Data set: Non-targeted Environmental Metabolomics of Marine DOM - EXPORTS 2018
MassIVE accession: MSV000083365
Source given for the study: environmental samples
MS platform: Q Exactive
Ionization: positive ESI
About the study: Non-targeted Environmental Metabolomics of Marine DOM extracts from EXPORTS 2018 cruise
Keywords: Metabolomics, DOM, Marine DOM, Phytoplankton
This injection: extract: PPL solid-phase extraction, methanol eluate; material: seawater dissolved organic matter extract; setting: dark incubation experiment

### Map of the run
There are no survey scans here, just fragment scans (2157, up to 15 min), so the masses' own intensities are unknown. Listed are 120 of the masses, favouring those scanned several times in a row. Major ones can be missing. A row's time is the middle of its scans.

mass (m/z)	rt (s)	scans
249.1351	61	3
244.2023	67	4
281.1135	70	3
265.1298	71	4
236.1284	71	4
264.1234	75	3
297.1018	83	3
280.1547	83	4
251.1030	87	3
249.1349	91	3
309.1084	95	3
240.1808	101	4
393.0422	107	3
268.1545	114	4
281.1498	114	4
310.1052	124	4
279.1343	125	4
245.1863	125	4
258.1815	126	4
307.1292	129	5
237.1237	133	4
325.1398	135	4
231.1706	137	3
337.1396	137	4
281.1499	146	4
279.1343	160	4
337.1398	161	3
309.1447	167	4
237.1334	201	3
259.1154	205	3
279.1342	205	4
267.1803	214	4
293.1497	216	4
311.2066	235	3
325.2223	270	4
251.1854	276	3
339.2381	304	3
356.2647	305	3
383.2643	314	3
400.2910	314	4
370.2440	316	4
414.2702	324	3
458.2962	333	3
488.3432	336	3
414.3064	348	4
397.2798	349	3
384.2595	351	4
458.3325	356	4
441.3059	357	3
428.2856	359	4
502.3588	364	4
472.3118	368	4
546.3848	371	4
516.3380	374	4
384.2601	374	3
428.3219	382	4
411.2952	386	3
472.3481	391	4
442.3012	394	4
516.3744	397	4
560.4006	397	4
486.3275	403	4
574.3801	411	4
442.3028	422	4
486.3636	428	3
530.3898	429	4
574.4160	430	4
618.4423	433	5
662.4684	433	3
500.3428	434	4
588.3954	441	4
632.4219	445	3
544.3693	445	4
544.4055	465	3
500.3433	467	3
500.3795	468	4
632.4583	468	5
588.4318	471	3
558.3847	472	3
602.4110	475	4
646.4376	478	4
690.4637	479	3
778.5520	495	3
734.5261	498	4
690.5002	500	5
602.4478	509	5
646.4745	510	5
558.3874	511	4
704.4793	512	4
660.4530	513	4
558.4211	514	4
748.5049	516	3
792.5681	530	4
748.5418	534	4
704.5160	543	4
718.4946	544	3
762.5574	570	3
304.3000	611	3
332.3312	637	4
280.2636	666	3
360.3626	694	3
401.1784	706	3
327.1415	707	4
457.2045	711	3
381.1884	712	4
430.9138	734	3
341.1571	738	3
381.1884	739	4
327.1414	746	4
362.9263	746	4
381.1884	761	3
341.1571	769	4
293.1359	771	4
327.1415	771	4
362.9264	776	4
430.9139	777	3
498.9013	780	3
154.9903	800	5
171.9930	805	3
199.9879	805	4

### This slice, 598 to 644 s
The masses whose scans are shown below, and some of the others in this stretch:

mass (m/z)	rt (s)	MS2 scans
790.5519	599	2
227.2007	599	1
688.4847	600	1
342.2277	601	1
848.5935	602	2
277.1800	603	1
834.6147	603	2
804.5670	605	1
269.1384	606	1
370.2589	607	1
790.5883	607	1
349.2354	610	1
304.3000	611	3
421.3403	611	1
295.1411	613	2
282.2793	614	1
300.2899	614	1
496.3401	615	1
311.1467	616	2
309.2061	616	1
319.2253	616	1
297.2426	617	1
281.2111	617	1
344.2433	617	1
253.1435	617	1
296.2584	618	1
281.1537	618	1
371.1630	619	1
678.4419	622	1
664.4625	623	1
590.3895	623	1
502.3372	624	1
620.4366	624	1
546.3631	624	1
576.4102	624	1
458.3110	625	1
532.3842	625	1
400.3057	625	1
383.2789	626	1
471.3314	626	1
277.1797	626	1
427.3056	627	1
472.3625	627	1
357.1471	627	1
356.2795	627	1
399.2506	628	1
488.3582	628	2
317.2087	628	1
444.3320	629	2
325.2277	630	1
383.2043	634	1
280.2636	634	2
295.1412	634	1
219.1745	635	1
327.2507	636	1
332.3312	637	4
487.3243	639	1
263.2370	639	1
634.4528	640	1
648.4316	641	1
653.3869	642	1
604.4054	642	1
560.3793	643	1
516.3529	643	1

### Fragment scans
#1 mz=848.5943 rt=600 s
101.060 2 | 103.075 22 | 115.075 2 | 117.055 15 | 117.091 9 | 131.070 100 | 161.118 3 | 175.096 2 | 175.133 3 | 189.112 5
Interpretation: By mass alone: 131.070 C6H11O3+, 117.091 C6H13O2+, 117.055 C5H9O3+, 103.075 C5H11O2+. No formula scored well. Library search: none.

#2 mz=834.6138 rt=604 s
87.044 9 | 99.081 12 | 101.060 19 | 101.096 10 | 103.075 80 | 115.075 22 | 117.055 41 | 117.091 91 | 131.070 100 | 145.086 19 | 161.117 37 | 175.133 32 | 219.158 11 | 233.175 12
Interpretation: Best ion formula, uncertain: C41H88NO15+.
Chance of each structure for C41H84O15 [M+NH4]+:
CCOCC(O)COC(C)COC(C)COC(C)COC(C)COC(C)COC(C)COC(C)COC(C)COC(C)COC(C)COC(C)COC(C)CO (9%)
CC(O)COC(C)COC(C)COC(C)COC(C)COC(C)COC(C)COC(C)COC(C)COC(C)COC(C)COC(C)COC(C)COCCO (in silico) (9%)
not listed (82%)

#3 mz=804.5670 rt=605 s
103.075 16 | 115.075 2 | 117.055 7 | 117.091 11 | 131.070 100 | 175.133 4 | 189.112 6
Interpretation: C39H82NO15+; most likely C39H78O15 as [M+NH4]+. No structure assigned.
Chance of each structure for C39H78O15 [M+NH4]+:
CC(O)COC(C)COC(C)COC(C)COC(C)COC(C)COC(C)COC(C)COC(C)COC(C)COC(C)COC(C)COC(C)C(=O)O (in silico) (7%)
CC(O)COC(C)COC(C)COC(C)COC(C)COC(C)COC(C)COC(C)COC(C)COC(C)COC(C)COC(C)COCCC(=O)O (6%)
not listed (87%)

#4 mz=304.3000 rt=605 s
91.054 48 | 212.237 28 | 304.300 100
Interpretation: Benzododecinium, CCCCCCCCCCCC[N+](C)(C)Cc1ccccc1 or a close isomer (C21H38N, [M]+). Likely class: Benzene and substituted derivatives.

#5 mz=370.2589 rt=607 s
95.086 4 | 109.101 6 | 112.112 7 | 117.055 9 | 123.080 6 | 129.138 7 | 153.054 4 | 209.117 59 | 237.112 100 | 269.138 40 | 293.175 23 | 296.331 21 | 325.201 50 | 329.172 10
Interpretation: Precursor loses C2H7N to 325.201. Best ion formula, uncertain: C20H36NO5+.

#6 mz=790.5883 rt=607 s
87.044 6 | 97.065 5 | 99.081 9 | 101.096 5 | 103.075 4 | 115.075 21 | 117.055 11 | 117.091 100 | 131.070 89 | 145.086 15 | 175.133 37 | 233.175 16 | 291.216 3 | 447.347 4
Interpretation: [M+NH4]+ of C39H80O14, probably CC(O)COC(C)COC(C)COC(C)COC(C)COC(C)COC(C)COC(C)COC(C)COC(C)COC(C)COC(C)COC(C)CO. Likely class: Organooxygen compounds.
Chance of each structure for C39H80O14 [M+NH4]+:
CC(O)COC(C)COC(C)COC(C)COC(C)COC(C)COC(C)COC(C)COC(C)COC(C)COC(C)COC(C)COC(C)CO (73%)
not listed (27%)

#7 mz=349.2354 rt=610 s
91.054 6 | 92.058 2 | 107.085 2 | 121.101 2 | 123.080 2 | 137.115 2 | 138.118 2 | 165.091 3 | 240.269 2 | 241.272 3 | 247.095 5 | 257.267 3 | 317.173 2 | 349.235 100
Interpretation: Best ion formula, uncertain: C19H34NaO4+. This ion alone may not settle the call.

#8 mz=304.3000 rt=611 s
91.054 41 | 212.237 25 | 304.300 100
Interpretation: Benzododecinium, CCCCCCCCCCCC[N+](C)(C)Cc1ccccc1 or a close isomer (C21H38N, [M]+). Likely class: Benzene and substituted derivatives.

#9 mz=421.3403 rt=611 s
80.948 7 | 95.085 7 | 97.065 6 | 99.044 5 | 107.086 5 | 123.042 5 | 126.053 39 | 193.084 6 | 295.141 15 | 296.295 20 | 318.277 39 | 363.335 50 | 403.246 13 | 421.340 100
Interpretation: [M+Na]+ of C23H46N2O3; probably pendecamaine, CCCCCCCCCCCCCCCC(=O)NCCC[N+](C)(C)CC(=O)[O-] or a near isomer. A better scan would help confirm this.

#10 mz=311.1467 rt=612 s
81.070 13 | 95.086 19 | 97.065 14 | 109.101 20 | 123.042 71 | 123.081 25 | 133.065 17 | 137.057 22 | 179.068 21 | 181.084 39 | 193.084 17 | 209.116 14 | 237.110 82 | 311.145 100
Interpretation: By mass alone: 123.081 C8H11O+, 109.101 C8H13+, 97.065 C6H9O+, 95.086 C7H11+, 81.070 C6H9+. Tentative formulas, best first: C14H24NaO6+, score 0.11. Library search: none.

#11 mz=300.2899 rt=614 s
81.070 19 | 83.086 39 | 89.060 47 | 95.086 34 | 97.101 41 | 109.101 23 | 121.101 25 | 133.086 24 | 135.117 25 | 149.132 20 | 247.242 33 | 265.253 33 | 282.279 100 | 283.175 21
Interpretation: Composition C18H38NO2+; not identified further.

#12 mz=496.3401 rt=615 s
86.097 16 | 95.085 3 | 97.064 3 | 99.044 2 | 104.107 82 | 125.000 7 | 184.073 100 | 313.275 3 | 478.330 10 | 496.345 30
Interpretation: Fragments are those of a lysophosphatidylcholine. Mass fits LPC 16:0, C24H50NO7P, as [M+H]+.

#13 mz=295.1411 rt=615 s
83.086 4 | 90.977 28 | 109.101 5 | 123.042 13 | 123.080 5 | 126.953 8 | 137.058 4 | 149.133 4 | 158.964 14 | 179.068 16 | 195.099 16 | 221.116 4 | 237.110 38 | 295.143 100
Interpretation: By mass alone: 149.133 C11H17+, 123.080 C8H11O+, 109.101 C8H13+, 83.086 C6H11+. No formula scored well. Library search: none.

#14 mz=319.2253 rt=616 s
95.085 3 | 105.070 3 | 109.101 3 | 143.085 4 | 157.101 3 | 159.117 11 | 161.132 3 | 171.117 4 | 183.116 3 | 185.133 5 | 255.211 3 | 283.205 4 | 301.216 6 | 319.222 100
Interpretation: Precursor loses H2O to 301.216, 2 H2O to 283.205. By mass alone: 171.117 C13H15+, 159.117 C12H15+, 157.101 C12H13+, 143.085 C11H11+, 105.070 C8H9+. No formula scored well. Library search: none.

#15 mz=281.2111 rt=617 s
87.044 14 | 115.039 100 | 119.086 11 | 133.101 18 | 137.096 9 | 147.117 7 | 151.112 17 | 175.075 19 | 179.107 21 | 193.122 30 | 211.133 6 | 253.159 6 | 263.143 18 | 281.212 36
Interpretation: Composition C17H29O3+; not identified further.

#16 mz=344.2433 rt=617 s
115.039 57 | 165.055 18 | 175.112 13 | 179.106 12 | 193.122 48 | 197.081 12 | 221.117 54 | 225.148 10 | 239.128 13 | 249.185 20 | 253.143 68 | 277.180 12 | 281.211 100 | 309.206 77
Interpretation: C18H34NO5+; most likely C18H30O5 as [M+NH4]+. No structure assigned.

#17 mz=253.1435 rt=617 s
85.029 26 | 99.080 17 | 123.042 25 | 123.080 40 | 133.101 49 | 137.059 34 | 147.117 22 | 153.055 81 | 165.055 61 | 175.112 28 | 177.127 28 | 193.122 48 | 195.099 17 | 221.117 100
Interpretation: Precursor loses CH4O to 221.117, C2H4O2 to 193.122. C14H21O4+; most likely C14H20O4 as [M+H]+. No structure assigned.

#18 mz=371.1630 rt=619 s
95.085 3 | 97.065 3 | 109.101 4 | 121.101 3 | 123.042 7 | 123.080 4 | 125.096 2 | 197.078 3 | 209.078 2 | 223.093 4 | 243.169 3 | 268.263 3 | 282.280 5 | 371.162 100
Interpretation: By mass alone: 123.080 C8H11O+, 121.101 C9H13+, 109.101 C8H13+, 97.065 C6H9O+, 95.085 C7H11+. No formula scored well. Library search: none.

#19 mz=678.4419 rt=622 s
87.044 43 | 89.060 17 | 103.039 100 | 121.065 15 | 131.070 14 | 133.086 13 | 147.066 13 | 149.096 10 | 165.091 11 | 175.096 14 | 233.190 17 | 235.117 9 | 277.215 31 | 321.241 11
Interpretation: C34H64NO12+; most likely C34H60O12 as [M+NH4]+. No structure assigned.
Chance of each structure for C34H60O12 [M+NH4]+:
CC(C)(C)CC(C)(C)c1ccc(OCCOCCOCCOCCOCCOCCOCCOCCOCCOCC(=O)O)cc1 (in silico) (13%)
CCCCCCCCc1ccc(OCCOCCOCCOCCOCCOCCOCCOCCOCCOCC(=O)O)cc1 (9%)
not listed (78%)

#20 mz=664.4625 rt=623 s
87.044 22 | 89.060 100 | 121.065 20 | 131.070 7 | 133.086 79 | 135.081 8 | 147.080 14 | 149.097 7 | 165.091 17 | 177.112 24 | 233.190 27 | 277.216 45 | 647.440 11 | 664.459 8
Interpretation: C34H66NO11+; most likely C34H62O11 as [M+NH4]+. No structure assigned.
Chance of each structure for C34H62O11 [M+NH4]+:
Oxtoxynol-10, CC(C)(C)CC(C)(C)c1ccc(OCCOCCOCCOCCOCCOCCOCCOCCOCCOCCO)cc1 (48%)
CCCCCCCCc1ccc(OCCOCCOCCOCCOCCOCCOCCOCCOCCOCCO)cc1 (10%)
not listed (42%)

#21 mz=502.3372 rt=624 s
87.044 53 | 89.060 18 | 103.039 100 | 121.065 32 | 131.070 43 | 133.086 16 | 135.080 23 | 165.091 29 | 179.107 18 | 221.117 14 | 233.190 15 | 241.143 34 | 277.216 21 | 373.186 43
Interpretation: [M+NH4]+ of C26H44O8; best candidate, uncertain: CC(C)(C)CC(C)(C)c1ccc(OCCOCCOCCOCCOCCOCC(=O)O)cc1.
Chance of each structure for C26H44O8 [M+NH4]+:
CC(C)(C)CC(C)(C)c1ccc(OCCOCCOCCOCCOCCOCC(=O)O)cc1 (59%)
CCCCCCCCc1ccc(OCCOCCOCCOCCOCCOCC(=O)O)cc1 (12%)
CCCCCC(C)(C)c1ccc(OCCOCCOCCOCCOCCOCC(=O)O)cc1 (3%)
not listed (26%)

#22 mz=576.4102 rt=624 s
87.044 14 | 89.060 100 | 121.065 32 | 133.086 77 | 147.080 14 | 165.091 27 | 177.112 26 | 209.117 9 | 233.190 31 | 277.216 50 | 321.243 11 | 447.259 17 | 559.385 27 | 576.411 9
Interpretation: Precursor loses NH3 to 559.385. [M+NH4]+ of C30H54O9; best candidate, uncertain: Anapoe-X-114, CC(C)(C)CC(C)(C)c1ccc(OCCOCCOCCOCCOCCOCCOCCOCCO)cc1.
Chance of each structure for C30H54O9 [M+NH4]+:
Anapoe-X-114, CC(C)(C)CC(C)(C)c1ccc(OCCOCCOCCOCCOCCOCCOCCOCCO)cc1 (53%)
CCCCCCCCc1ccc(OCCOCCOCCOCCOCCOCCOCCOCCO)cc1 (11%)
not listed (36%)

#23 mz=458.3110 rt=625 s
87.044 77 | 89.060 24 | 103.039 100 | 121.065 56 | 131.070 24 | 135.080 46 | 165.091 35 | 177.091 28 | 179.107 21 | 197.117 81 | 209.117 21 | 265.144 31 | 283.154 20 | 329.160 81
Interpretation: C24H44NO7+; most likely C24H40O7 as [M+NH4]+. No structure assigned.
Chance of each structure for C24H40O7 [M+NH4]+:
CC(C)(C)CC(C)(C)c1ccc(OCCOCCOCCOCCOCC(=O)O)cc1 (in silico) (12%)
CCCCCC(C)(C)c1ccc(OCCOCCOCCOCCOCC(=O)O)cc1 (10%)
not listed (78%)

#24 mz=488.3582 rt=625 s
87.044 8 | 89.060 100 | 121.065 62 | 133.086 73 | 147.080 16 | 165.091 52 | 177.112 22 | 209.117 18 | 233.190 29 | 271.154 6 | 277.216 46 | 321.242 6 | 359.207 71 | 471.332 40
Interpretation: Precursor loses NH3 to 471.332. [M+NH4]+ of C26H46O7, probably CC(C)(C)CC(C)(C)c1ccc(OCCOCCOCCOCCOCCOCCO)cc1. Likely class: Benzene and substituted derivatives.
Chance of each structure for C26H46O7 [M+NH4]+:
CC(C)(C)CC(C)(C)c1ccc(OCCOCCOCCOCCOCCOCCO)cc1 (78%)
not listed (22%)

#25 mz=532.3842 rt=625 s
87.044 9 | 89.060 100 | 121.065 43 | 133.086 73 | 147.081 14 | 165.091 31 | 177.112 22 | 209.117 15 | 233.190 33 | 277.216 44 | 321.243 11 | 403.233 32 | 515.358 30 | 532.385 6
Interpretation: Precursor loses NH3 to 515.358. [M+NH4]+ of C28H50O8, probably CC(C)(C)CC(C)(C)c1ccc(OCCOCCOCCOCCOCCOCCOCCO)cc1. Likely class: Benzene and substituted derivatives.
Chance of each structure for C28H50O8 [M+NH4]+:
CC(C)(C)CC(C)(C)c1ccc(OCCOCCOCCOCCOCCOCCOCCO)cc1 (78%)
not listed (22%)

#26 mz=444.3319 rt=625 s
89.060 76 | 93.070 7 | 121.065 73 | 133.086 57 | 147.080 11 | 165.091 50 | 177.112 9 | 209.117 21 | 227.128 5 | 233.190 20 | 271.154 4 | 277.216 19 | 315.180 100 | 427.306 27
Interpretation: Precursor loses NH3 to 427.306. [M+NH4]+ of C24H42O6, probably CC(C)(C)CC(C)(C)c1ccc(OCCOCCOCCOCCOCCO)cc1. Likely class: Benzene and substituted derivatives.
Chance of each structure for C24H42O6 [M+NH4]+:
CC(C)(C)CC(C)(C)c1ccc(OCCOCCOCCOCCOCCO)cc1 (77%)
not listed (23%)

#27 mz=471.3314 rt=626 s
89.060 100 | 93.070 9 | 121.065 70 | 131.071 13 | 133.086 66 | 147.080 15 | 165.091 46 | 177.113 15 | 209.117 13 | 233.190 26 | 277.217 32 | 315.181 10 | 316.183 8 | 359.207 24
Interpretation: Appears at about the same time as scan 24, and together they fit one molecule, C26H46O7, as [M+NH4]+ there and [M+H]+ here. [M+H]+ of C26H46O7, probably CC(C)(C)CC(C)(C)c1ccc(OCCOCCOCCOCCOCCOCCO)cc1. Likely class: Benzene and substituted derivatives.
Chance of each structure for C26H46O7 [M+H]+:
CC(C)(C)CC(C)(C)c1ccc(OCCOCCOCCOCCOCCOCCO)cc1 (71%)
not listed (29%)

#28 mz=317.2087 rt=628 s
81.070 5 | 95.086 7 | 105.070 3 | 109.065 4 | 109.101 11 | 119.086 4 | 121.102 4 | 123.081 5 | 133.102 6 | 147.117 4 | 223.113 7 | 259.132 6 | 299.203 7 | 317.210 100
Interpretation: Composition C18H30NaO3+; not identified further. This ion alone may not settle the call.

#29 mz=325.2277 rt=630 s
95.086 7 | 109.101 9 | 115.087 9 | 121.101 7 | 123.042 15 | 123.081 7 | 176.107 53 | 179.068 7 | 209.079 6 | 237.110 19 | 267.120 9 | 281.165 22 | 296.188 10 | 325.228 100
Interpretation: Composition C21H29N2O+; not identified further. Likely class: Benzene and substituted derivatives.

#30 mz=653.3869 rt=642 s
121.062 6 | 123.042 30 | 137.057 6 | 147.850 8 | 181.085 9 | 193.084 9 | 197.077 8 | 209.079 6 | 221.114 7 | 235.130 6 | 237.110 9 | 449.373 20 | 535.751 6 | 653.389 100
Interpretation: C33H58NaO11+; most likely C33H58O11 as [M+Na]+. No structure assigned. Likely class: Benzene and substituted derivatives. This ion alone may not settle the call.

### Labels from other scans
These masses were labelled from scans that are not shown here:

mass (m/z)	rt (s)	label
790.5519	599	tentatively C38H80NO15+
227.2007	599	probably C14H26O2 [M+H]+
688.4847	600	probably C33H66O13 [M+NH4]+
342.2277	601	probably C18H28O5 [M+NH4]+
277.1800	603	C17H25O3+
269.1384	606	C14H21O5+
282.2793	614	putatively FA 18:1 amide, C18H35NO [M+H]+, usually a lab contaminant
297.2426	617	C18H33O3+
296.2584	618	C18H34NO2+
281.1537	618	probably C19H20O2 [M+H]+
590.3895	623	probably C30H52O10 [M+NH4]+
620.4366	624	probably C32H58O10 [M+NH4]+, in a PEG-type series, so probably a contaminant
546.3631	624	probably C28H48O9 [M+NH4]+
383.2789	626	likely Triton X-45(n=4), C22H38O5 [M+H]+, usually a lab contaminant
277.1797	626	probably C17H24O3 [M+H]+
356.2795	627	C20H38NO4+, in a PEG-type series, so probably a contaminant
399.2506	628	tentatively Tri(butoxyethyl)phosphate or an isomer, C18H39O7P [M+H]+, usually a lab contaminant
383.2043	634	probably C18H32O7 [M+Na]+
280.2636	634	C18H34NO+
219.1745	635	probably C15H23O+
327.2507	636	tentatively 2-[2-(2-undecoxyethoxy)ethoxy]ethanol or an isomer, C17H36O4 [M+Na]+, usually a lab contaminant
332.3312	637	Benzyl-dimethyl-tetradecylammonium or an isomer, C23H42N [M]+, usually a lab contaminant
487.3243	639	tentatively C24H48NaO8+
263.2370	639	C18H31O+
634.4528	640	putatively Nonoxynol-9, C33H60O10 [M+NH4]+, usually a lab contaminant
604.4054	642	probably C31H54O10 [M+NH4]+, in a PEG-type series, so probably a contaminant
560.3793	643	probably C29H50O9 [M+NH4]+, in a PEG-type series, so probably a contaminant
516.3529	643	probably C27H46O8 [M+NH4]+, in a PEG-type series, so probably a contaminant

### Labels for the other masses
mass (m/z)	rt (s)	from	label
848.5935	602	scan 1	not assigned
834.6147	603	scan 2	tentatively C41H88NO15+
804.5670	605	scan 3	probably C39H78O15 [M+NH4]+
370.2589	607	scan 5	tentatively C20H36NO5+
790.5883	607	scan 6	likely CC(O)COC(C)COC(C)COC(C)COC(C)COC(C)COC(C)COC(C)COC(C)COC(C)COC(C)COC(C)COC(C)CO, C39H80O14 [M+NH4]+, usually a lab contaminant
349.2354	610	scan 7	tentatively C19H34NaO4+
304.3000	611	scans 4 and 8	Benzododecinium or an isomer, C21H38N [M]+, usually a lab contaminant
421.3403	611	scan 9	likely pendecamaine or an isomer, C23H46N2O3 [M+Na]+, usually a lab contaminant
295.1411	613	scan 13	not assigned
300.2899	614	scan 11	C18H38NO2+
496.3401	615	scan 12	LPC 16:0, C24H50NO7P [M+H]+
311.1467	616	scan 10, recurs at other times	not assigned (perhaps background, or a peak's tail)
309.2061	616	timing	probably [M+H-H2O]+ of the molecule that gives 344.2433 (C18H30O5)
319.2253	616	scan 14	not assigned
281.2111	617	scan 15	C17H29O3+
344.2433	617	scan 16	probably C18H30O5 [M+NH4]+
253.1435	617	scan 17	probably C14H20O4 [M+H]+
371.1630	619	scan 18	not assigned
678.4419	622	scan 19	probably C34H60O12 [M+NH4]+
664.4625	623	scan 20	probably C34H62O11 [M+NH4]+, in a PEG-type series, so probably a contaminant
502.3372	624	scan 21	tentatively CC(C)(C)CC(C)(C)c1ccc(OCCOCCOCCOCCOCCOCC(=O)O)cc1, C26H44O8 [M+NH4]+, usually a lab contaminant
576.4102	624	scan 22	tentatively Anapoe-X-114, C30H54O9 [M+NH4]+, usually a lab contaminant
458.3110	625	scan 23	probably C24H40O7 [M+NH4]+
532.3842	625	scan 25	likely CC(C)(C)CC(C)(C)c1ccc(OCCOCCOCCOCCOCCOCCOCCO)cc1, C28H50O8 [M+NH4]+, usually a lab contaminant
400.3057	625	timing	probably [M+NH4]+ of the molecule that gives 383.2789 (likely Triton X-45(n=4)), usually a lab contaminant
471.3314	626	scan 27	likely CC(C)(C)CC(C)(C)c1ccc(OCCOCCOCCOCCOCCOCCO)cc1, C26H46O7 [M+H]+, usually a lab contaminant
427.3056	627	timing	probably [M+H]+ of the molecule that gives 444.3320 (likely CC(C)(C)CC(C)(C)c1ccc(OCCOCCOCCOCCOCCO)cc1), usually a lab contaminant
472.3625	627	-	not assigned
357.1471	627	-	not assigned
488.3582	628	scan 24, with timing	probably [M+NH4]+ of the molecule that gives 471.3314 (C26H46O7), usually a lab contaminant
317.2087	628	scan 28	probably C18H30NaO3+
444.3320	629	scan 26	likely CC(C)(C)CC(C)(C)c1ccc(OCCOCCOCCOCCOCCO)cc1, C24H42O6 [M+NH4]+, usually a lab contaminant
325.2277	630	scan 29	C21H29N2O+
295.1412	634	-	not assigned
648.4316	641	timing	probably [M+NH4]+ of the molecule that gives 653.3869 (C33H58O11)
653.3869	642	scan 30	probably C33H58O11 [M+Na]+

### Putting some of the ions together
- At 617 s, 2 masses probably come from one molecule, C18H30O5: 344.2433 [M+NH4]+ and 309.2061 [M+H-H2O]+.
- At 626 s, 2 masses probably come from one molecule, likely Triton X-45(n=4) (C22H38O5), usually a lab contaminant: 383.2789 [M+H]+ and 400.3057 [M+NH4]+.
- At 626 s, 2 masses probably come from one molecule, likely CC(C)(C)CC(C)(C)c1ccc(OCCOCCOCCOCCOCCOCCO)cc1 (C26H46O7), usually a lab contaminant: 471.3314 [M+H]+ and 488.3582 [M+NH4]+.
- At 629 s, 2 masses probably come from one molecule, likely CC(C)(C)CC(C)(C)c1ccc(OCCOCCOCCOCCOCCO)cc1 (C24H42O6), usually a lab contaminant: 444.3320 [M+NH4]+ and 427.3056 [M+H]+.
- At 642 s, 2 masses probably come from one molecule, C33H58O11: 653.3869 [M+Na]+ and 648.4316 [M+NH4]+.